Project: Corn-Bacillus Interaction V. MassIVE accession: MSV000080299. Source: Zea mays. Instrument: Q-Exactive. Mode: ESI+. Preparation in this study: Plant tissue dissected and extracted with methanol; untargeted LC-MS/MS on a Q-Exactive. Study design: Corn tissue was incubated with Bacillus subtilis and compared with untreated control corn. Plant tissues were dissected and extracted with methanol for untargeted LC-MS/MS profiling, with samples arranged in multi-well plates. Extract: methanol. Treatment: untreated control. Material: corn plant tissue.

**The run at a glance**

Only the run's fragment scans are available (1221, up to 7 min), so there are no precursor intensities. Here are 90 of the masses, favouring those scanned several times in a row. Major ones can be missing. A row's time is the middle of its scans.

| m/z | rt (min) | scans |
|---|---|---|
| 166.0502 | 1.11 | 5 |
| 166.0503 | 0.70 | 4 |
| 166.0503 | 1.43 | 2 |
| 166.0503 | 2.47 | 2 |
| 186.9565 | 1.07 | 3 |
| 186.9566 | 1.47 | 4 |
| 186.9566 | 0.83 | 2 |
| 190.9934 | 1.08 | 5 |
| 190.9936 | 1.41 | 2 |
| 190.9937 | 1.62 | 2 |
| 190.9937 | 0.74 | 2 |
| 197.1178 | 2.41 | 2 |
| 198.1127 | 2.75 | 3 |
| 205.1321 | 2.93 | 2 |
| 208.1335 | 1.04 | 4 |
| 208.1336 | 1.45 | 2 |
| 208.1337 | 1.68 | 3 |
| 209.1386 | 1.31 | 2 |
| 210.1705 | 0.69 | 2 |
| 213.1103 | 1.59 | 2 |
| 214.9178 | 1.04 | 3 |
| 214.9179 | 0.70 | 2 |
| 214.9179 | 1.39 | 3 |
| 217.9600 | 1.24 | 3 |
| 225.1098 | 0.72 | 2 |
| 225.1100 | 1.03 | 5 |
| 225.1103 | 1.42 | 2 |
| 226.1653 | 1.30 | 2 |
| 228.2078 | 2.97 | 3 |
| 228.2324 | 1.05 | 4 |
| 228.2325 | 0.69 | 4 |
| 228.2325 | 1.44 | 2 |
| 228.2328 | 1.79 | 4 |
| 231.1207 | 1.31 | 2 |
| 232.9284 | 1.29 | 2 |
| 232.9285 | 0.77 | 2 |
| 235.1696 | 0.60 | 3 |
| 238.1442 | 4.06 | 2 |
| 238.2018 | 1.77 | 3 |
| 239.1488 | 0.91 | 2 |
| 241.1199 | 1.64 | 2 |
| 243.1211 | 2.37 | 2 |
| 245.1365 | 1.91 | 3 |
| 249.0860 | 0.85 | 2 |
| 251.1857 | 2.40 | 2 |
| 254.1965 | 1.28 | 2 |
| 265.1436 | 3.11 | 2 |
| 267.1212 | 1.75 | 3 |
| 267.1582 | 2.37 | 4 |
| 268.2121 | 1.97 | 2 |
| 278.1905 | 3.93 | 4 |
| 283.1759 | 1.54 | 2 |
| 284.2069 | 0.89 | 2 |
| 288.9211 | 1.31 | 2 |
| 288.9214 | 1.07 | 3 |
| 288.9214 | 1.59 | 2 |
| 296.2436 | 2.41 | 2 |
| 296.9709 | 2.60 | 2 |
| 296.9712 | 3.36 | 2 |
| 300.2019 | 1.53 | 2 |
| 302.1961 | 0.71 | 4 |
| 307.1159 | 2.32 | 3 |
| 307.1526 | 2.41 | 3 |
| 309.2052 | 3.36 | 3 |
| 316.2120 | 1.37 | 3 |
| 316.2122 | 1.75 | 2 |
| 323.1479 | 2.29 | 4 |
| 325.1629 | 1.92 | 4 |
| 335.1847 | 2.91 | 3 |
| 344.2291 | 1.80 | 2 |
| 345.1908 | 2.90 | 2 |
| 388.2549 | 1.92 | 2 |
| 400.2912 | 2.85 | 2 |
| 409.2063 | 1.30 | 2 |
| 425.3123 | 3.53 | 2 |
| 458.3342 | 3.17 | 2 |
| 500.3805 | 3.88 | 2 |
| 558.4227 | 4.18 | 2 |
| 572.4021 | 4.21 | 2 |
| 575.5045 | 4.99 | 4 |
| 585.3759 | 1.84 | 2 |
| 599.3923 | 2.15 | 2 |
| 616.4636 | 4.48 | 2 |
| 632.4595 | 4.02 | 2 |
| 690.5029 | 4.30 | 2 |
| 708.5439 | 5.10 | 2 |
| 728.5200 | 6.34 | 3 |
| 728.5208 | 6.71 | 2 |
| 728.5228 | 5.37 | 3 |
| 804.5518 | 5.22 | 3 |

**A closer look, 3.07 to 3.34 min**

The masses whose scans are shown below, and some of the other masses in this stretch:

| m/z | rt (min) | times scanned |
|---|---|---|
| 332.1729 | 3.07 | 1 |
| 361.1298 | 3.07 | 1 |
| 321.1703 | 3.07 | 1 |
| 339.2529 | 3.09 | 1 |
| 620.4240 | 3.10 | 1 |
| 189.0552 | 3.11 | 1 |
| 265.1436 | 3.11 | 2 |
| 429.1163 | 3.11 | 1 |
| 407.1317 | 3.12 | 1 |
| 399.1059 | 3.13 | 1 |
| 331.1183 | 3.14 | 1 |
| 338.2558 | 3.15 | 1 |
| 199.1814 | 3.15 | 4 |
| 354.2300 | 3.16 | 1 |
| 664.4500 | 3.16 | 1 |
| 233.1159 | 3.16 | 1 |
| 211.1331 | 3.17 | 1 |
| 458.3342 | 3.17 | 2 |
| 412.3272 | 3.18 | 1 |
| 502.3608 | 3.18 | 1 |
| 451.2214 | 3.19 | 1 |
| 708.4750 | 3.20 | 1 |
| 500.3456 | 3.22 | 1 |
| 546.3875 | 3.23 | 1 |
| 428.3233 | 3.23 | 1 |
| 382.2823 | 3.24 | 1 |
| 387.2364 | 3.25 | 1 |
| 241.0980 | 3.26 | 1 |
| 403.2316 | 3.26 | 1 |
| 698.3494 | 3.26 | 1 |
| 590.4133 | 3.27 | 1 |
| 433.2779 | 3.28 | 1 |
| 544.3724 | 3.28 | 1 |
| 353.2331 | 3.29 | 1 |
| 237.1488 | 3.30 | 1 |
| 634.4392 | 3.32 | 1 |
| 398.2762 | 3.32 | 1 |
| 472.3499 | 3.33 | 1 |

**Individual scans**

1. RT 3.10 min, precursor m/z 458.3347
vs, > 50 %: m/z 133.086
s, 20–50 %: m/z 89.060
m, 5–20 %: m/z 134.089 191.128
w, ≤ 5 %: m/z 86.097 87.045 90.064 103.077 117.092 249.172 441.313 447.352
Likely formula C21H44O9 ([M+NH4]+, ion C21H48NO9+). (p = 0.96).
Ranked candidates for C21H44O9 [M+NH4]+: CC(CO)OCC(C)OCC(C)OCC(C)OCC(C)OCCOCCOCCO (in silico) 0.09; CC(O)COC(C)COC(C)COC(C)COC(C)COCCOCCOCCO (in silico) 0.04; not listed 0.87
Assigned peaks: 89.060 C4H9O2+; 133.086 C6H13O3+; 191.128 C9H19O4+

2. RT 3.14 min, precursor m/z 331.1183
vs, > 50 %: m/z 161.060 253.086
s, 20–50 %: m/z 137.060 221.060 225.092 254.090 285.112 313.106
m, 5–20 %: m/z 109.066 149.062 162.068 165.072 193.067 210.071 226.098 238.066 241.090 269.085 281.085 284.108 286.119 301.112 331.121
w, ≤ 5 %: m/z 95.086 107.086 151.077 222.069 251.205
Likely formula C18H18O6 ([M+H]+, ion C18H19O6+). (p = 0.98).
Ranked candidates for C18H18O6 [M+H]+: Ficusal, COc1cc(C2Oc3c(OC)cc(C=O)cc3C2CO)ccc1O 0.34; COc1cc(O)cc(C2Oc3c(OC)cc(C=O)cc3C2CO)c1 0.05; 3,4-bis(4-hydroxy-3-methoxyphenyl)oxolan-2-one, COc1cc(C2COC(=O)C2c2ccc(O)c(OC)c2)ccc1O 0.05; not listed 0.56
Assigned peaks: 109.066 C7H9O+; 137.060 C8H9O2+; 161.060 C10H9O2+; 221.060 C15H9O2+; 225.092 C15H13O2+; 253.086 C16H13O3+ (loss of C2H6O3); 285.112 C17H17O4+ (loss of CH2O2); 313.106 C18H17O5+ (loss of H2O); 331.121 precursor

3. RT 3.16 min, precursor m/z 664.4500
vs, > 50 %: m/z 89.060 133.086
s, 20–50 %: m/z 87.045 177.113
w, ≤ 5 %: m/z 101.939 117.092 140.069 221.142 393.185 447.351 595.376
Likely formula C30H62O14 ([M+NH4]+, ion C30H66NO14+). (p = 0.94). Likely class: Organooxygen compounds.
Assigned peaks: 87.045 C4H7O2+; 89.060 C4H9O2+; 117.092 C6H13O2+; 133.086 C6H13O3+; 177.113 C8H17O4+

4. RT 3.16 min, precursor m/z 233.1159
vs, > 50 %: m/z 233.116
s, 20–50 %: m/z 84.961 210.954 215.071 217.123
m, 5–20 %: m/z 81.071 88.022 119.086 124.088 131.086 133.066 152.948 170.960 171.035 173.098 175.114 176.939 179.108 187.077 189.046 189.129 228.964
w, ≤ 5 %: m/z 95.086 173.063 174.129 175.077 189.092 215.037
Composition C12H18NaO3+; not identified further. This ion alone may not settle the call.

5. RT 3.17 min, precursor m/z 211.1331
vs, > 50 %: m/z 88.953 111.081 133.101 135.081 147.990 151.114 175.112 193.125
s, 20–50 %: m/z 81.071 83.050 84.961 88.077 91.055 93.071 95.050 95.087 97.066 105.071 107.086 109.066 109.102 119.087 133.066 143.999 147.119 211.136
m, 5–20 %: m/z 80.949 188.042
Likely formula C12H18O3 ([M+H]+, ion C12H19O3+). (p = 0.93).
Assigned peaks: 81.071 C6H9+; 83.050 C5H7O+; 91.055 C7H7+; 93.071 C7H9+; 95.050 C6H7O+; 95.087 C7H11+; 97.066 C6H9O+; 105.071 C8H9+; 107.086 C8H11+; 109.066 C7H9O+; 109.102 C8H13+; 111.081 C7H11O+; 119.087 C9H11+ (loss of C3H8O3); 133.101 C10H13+ (loss of C2H6O3); 135.081 C9H11O+ (loss of C3H8O2); 175.112 C12H15O+ (loss of 2 H2O)

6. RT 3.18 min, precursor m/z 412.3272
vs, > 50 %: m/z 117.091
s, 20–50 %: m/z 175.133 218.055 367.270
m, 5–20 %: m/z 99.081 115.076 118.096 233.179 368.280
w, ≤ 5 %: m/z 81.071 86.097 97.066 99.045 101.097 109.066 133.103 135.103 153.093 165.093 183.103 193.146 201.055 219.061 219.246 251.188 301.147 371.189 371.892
Ion formula probably C20H46NO7+. (p = 0.59).
Ranked candidates for C20H42O7 [M+NH4]+: CCOCC(C)OCC(C)OCC(C)OCC(C)OCC(C)OCC(C)O 0.32; CCOC(C)COC(C)COC(C)COC(C)COC(C)COC(C)CO 0.15; not listed 0.53
Assigned peaks: 99.081 C6H11O+; 115.076 C6H11O2+; 117.091 C6H13O2+; 175.133 C9H19O3+; 367.270 C18H39O7+ (loss of C2H7N)

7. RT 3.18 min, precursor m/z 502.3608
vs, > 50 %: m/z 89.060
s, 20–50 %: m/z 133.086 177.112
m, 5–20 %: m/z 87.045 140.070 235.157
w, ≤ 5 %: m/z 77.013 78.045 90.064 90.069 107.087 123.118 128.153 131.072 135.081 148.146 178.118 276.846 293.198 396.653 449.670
Likely formula C23H48O10 ([M+NH4]+, ion C23H52NO10+). (p = 0.90). Likely class: Organooxygen compounds.
Ranked candidates for C23H48O10 [M+NH4]+: CC(CO)OCC(C)OCC(C)OCC(C)OCC(C)OCCOCCOCCOCCO (in silico) 0.09; CC(O)COC(C)COC(C)COC(C)COC(C)COCCOCCOCCOCCO (in silico) 0.08; not listed 0.83
Assigned peaks: 87.045 C4H7O2+; 89.060 C4H9O2+; 133.086 C6H13O3+; 177.112 C8H17O4+

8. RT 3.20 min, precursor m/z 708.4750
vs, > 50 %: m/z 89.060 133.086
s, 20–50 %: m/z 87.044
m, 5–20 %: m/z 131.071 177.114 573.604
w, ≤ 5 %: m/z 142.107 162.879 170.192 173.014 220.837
Likely formula C32H66O15 ([M+NH4]+, ion C32H70NO15+). (p = 0.82). Likely class: Organooxygen compounds.
Assigned peaks: 87.044 C4H7O2+; 89.060 C4H9O2+; 131.071 C6H11O3+; 133.086 C6H13O3+

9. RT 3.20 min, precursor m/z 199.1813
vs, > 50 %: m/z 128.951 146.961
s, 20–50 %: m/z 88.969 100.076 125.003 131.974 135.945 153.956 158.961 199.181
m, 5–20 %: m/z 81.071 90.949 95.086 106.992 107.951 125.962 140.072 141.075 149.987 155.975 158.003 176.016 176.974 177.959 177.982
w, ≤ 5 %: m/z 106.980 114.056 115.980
Ion formula probably C11H23N2O+. The call may need more than this one scan. Some main peaks are unassigned, so the spectrum may be mixed.

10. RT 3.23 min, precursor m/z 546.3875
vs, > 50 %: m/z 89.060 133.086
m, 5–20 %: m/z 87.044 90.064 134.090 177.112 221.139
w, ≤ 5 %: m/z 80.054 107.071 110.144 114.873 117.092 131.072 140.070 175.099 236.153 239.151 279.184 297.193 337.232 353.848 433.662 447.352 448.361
Likely formula C25H52O11 ([M+NH4]+, ion C25H56NO11+). (p = 0.95). Likely class: Organooxygen compounds.
Ranked candidates for C25H52O11 [M+NH4]+: CC(CO)OCC(C)OCC(C)OCC(C)OCC(C)OCCOCCOCCOCCOCCO (in silico) 0.11; CC(O)COC(C)COC(C)COC(C)COC(C)COCCOCCOCCOCCOCCO (in silico) 0.05; not listed 0.84
Assigned peaks: 87.044 C4H7O2+; 89.060 C4H9O2+; 133.086 C6H13O3+; 177.112 C8H17O4+; 221.139 C10H21O5+

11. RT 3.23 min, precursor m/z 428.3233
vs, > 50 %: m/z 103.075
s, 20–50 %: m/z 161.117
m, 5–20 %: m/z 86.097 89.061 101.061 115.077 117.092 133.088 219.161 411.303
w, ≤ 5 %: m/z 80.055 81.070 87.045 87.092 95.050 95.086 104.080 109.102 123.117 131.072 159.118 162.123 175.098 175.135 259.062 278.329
Likely formula C20H42O8 ([M+NH4]+, ion C20H46NO8+). (p = 0.96). Likely class: Glycerolipids.
Assigned peaks: 89.061 C4H9O2+; 101.061 C5H9O2+; 103.075 C5H11O2+; 115.077 C6H11O2+; 117.092 C6H13O2+; 161.117 C8H17O3+

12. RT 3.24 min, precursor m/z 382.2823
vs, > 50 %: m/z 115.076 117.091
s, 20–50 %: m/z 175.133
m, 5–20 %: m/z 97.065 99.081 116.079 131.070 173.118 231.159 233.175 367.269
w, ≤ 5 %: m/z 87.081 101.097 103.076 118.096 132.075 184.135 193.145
Likely formula C18H36O7 ([M+NH4]+, ion C18H40NO7+). (p = 0.97). Likely class: Organooxygen compounds.
Ranked candidates for C18H36O7 [M+NH4]+: CC(O)COC(C)COC(C)COC(C)COC(C)COCC1CO1 (in silico) 0.07; CC(O)COC(C)COCC(C)OCC(C)OCC1COC(C)(C)O1 0.04; CC(=O)COCC(C)OCC(C)OCC(C)OCC(C)OCC(C)O (in silico) 0.03; not listed 0.86
Assigned peaks: 97.065 C6H9O+; 99.081 C6H11O+; 101.097 C6H13O+; 115.076 C6H11O2+; 117.091 C6H13O2+; 131.070 C6H11O3+; 173.118 C9H17O3+; 175.133 C9H19O3+; 233.175 C12H25O4+

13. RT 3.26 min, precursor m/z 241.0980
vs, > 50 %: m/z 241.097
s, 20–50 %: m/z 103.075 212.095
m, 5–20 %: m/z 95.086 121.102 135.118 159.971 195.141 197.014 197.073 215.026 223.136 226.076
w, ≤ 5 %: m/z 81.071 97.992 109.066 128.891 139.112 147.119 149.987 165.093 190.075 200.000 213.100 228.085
By mass alone: 135.118 C10H15+, 121.102 C9H13+, 95.086 C7H11+, 81.071 C6H9+. Tentative formulas, best first: C12H18O3P+, score 0.27.

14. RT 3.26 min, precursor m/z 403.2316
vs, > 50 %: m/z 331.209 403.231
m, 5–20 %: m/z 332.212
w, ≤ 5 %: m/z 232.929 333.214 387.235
Likely formula C18H36O8 ([M+Na]+, ion C18H36NaO8+). (p = 0.85)

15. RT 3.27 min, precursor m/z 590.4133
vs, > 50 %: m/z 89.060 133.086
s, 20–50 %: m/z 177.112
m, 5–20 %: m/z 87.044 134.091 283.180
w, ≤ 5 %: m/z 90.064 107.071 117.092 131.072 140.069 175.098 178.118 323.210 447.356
Likely formula C27H56O12 ([M+NH4]+, ion C27H60NO12+). (p = 0.77). Likely class: Organooxygen compounds.
Ranked candidates for C27H56O12 [M+NH4]+: CC(CO)OCC(C)OCC(C)OCC(C)OCC(C)OCCOCCOCCOCCOCCOCCO (in silico) 0.13; CCC(C)COCCOCCOCCOCCOCCOCCOCCOCCOCCOCCOCCO 0.07; CCCCCOCCOCCOCCOCCOCCOCCOCCOCCOCCOCCOCCO 0.03; not listed 0.77
Assigned peaks: 87.044 C4H7O2+; 89.060 C4H9O2+; 133.086 C6H13O3+; 177.112 C8H17O4+

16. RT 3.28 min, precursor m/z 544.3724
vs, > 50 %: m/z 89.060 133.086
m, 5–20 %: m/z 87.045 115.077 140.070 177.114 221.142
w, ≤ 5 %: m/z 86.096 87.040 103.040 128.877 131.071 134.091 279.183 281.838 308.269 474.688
Likely formula C25H50O11 ([M+NH4]+, ion C25H54NO11+). (p = 0.81).
Assigned peaks: 87.045 C4H7O2+; 89.060 C4H9O2+; 115.077 C6H11O2+; 131.071 C6H11O3+; 133.086 C6H13O3+

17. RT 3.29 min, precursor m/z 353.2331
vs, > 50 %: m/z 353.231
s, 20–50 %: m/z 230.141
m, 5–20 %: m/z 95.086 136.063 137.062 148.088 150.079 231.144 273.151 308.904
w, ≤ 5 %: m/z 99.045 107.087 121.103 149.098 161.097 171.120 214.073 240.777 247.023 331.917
Composition C20H33O5+; not identified further. This scan alone may not settle the call.

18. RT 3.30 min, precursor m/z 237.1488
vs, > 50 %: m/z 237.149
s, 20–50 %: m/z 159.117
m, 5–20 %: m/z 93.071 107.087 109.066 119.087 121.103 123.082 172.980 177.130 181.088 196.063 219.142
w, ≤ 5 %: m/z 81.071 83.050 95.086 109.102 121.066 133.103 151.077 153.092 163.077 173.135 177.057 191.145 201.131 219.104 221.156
Likely formula C14H20O3 ([M+H]+, ion C14H21O3+). (p = 0.85).
Assigned peaks: 81.071 C6H9+; 83.050 C5H7O+; 93.071 C7H9+; 95.086 C7H11+; 107.087 C8H11+; 109.066 C7H9O+; 109.102 C8H13+; 119.087 C9H11+; 121.066 C8H9O+; 123.082 C8H11O+; 133.103 C10H13+; 153.092 C9H13O2+ (loss of C5H8O); 159.117 C12H15+ (loss of C2H6O3); 163.077 C10H11O2+ (loss of C4H10O); 237.149 precursor

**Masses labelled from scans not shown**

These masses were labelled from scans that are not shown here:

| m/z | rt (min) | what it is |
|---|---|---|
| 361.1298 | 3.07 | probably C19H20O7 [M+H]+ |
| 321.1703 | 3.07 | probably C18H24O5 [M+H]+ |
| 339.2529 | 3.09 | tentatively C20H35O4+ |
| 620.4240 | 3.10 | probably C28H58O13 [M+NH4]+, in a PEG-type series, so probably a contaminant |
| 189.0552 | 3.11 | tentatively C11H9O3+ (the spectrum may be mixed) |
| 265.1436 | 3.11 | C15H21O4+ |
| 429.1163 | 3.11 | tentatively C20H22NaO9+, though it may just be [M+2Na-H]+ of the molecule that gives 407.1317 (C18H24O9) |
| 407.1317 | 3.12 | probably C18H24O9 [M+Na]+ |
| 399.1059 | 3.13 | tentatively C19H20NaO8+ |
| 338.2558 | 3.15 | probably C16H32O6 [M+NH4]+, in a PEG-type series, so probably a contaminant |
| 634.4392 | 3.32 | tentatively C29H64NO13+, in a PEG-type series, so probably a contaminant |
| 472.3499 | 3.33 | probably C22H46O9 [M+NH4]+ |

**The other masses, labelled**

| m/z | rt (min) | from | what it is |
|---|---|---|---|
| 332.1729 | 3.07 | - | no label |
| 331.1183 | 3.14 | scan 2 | probably C18H18O6 [M+H]+ |
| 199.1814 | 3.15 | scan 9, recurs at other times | tentatively C11H23N2O+ (the spectrum may be mixed) (perhaps background, or a peak's tail) |
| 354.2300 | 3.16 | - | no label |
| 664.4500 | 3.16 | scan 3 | probably C30H62O14 [M+NH4]+, in a PEG-type series, so probably a contaminant |
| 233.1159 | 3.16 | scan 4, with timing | probably [M+Na]+ of the molecule that gives 211.1331 (C12H18O3) |
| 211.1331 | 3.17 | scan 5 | probably C12H18O3 [M+H]+ |
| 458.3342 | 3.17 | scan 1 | probably C21H44O9 [M+NH4]+, in a PEG-type series, so probably a contaminant |
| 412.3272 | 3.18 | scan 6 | tentatively C20H46NO7+ |
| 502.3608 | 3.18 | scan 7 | probably C23H48O10 [M+NH4]+, in a PEG-type series, so probably a contaminant |
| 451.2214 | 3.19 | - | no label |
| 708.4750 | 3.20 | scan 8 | probably C32H66O15 [M+NH4]+, in a PEG-type series, so probably a contaminant |
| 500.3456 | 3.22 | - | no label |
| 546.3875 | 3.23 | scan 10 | probably C25H52O11 [M+NH4]+, in a PEG-type series, so probably a contaminant |
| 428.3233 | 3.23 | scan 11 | probably C20H42O8 [M+NH4]+ |
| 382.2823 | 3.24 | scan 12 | probably C18H36O7 [M+NH4]+, in a PEG-type series, so probably a contaminant |
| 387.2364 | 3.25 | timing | probably [M+Na]+ of the molecule that gives 382.2823 (C18H36O7), in a PEG-type series, so probably a contaminant |
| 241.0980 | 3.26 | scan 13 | no label |
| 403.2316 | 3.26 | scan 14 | probably C18H36O8 [M+Na]+ |
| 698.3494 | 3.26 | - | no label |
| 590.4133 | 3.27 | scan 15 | probably C27H56O12 [M+NH4]+, in a PEG-type series, so probably a contaminant |
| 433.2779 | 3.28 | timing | probably [M+Na]+ of the molecule that gives 428.3233 (C20H42O8) |
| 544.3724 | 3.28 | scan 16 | probably C25H50O11 [M+NH4]+ |
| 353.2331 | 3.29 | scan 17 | probably C20H33O5+ |
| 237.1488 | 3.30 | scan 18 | probably C14H20O3 [M+H]+ |
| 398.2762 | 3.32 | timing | probably [M+NH4]+ of the molecule that gives 403.2316 (C18H36O8) |

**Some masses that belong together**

- At 3.17 min, 2 masses probably come from one molecule, C12H18O3: 211.1331 [M+H]+ and 233.1159 [M+Na]+.
- At 3.23 min, 2 masses probably come from one molecule, C20H42O8: 428.3233 [M+NH4]+ and 433.2779 [M+Na]+.
- At 3.24 min, 2 masses probably come from one molecule, C18H36O7, in a PEG-type series, so probably a contaminant: 382.2823 [M+NH4]+ and 387.2364 [M+Na]+.
- At 3.26 min, 2 masses probably come from one molecule, C18H36O8: 403.2316 [M+Na]+ and 398.2762 [M+NH4]+.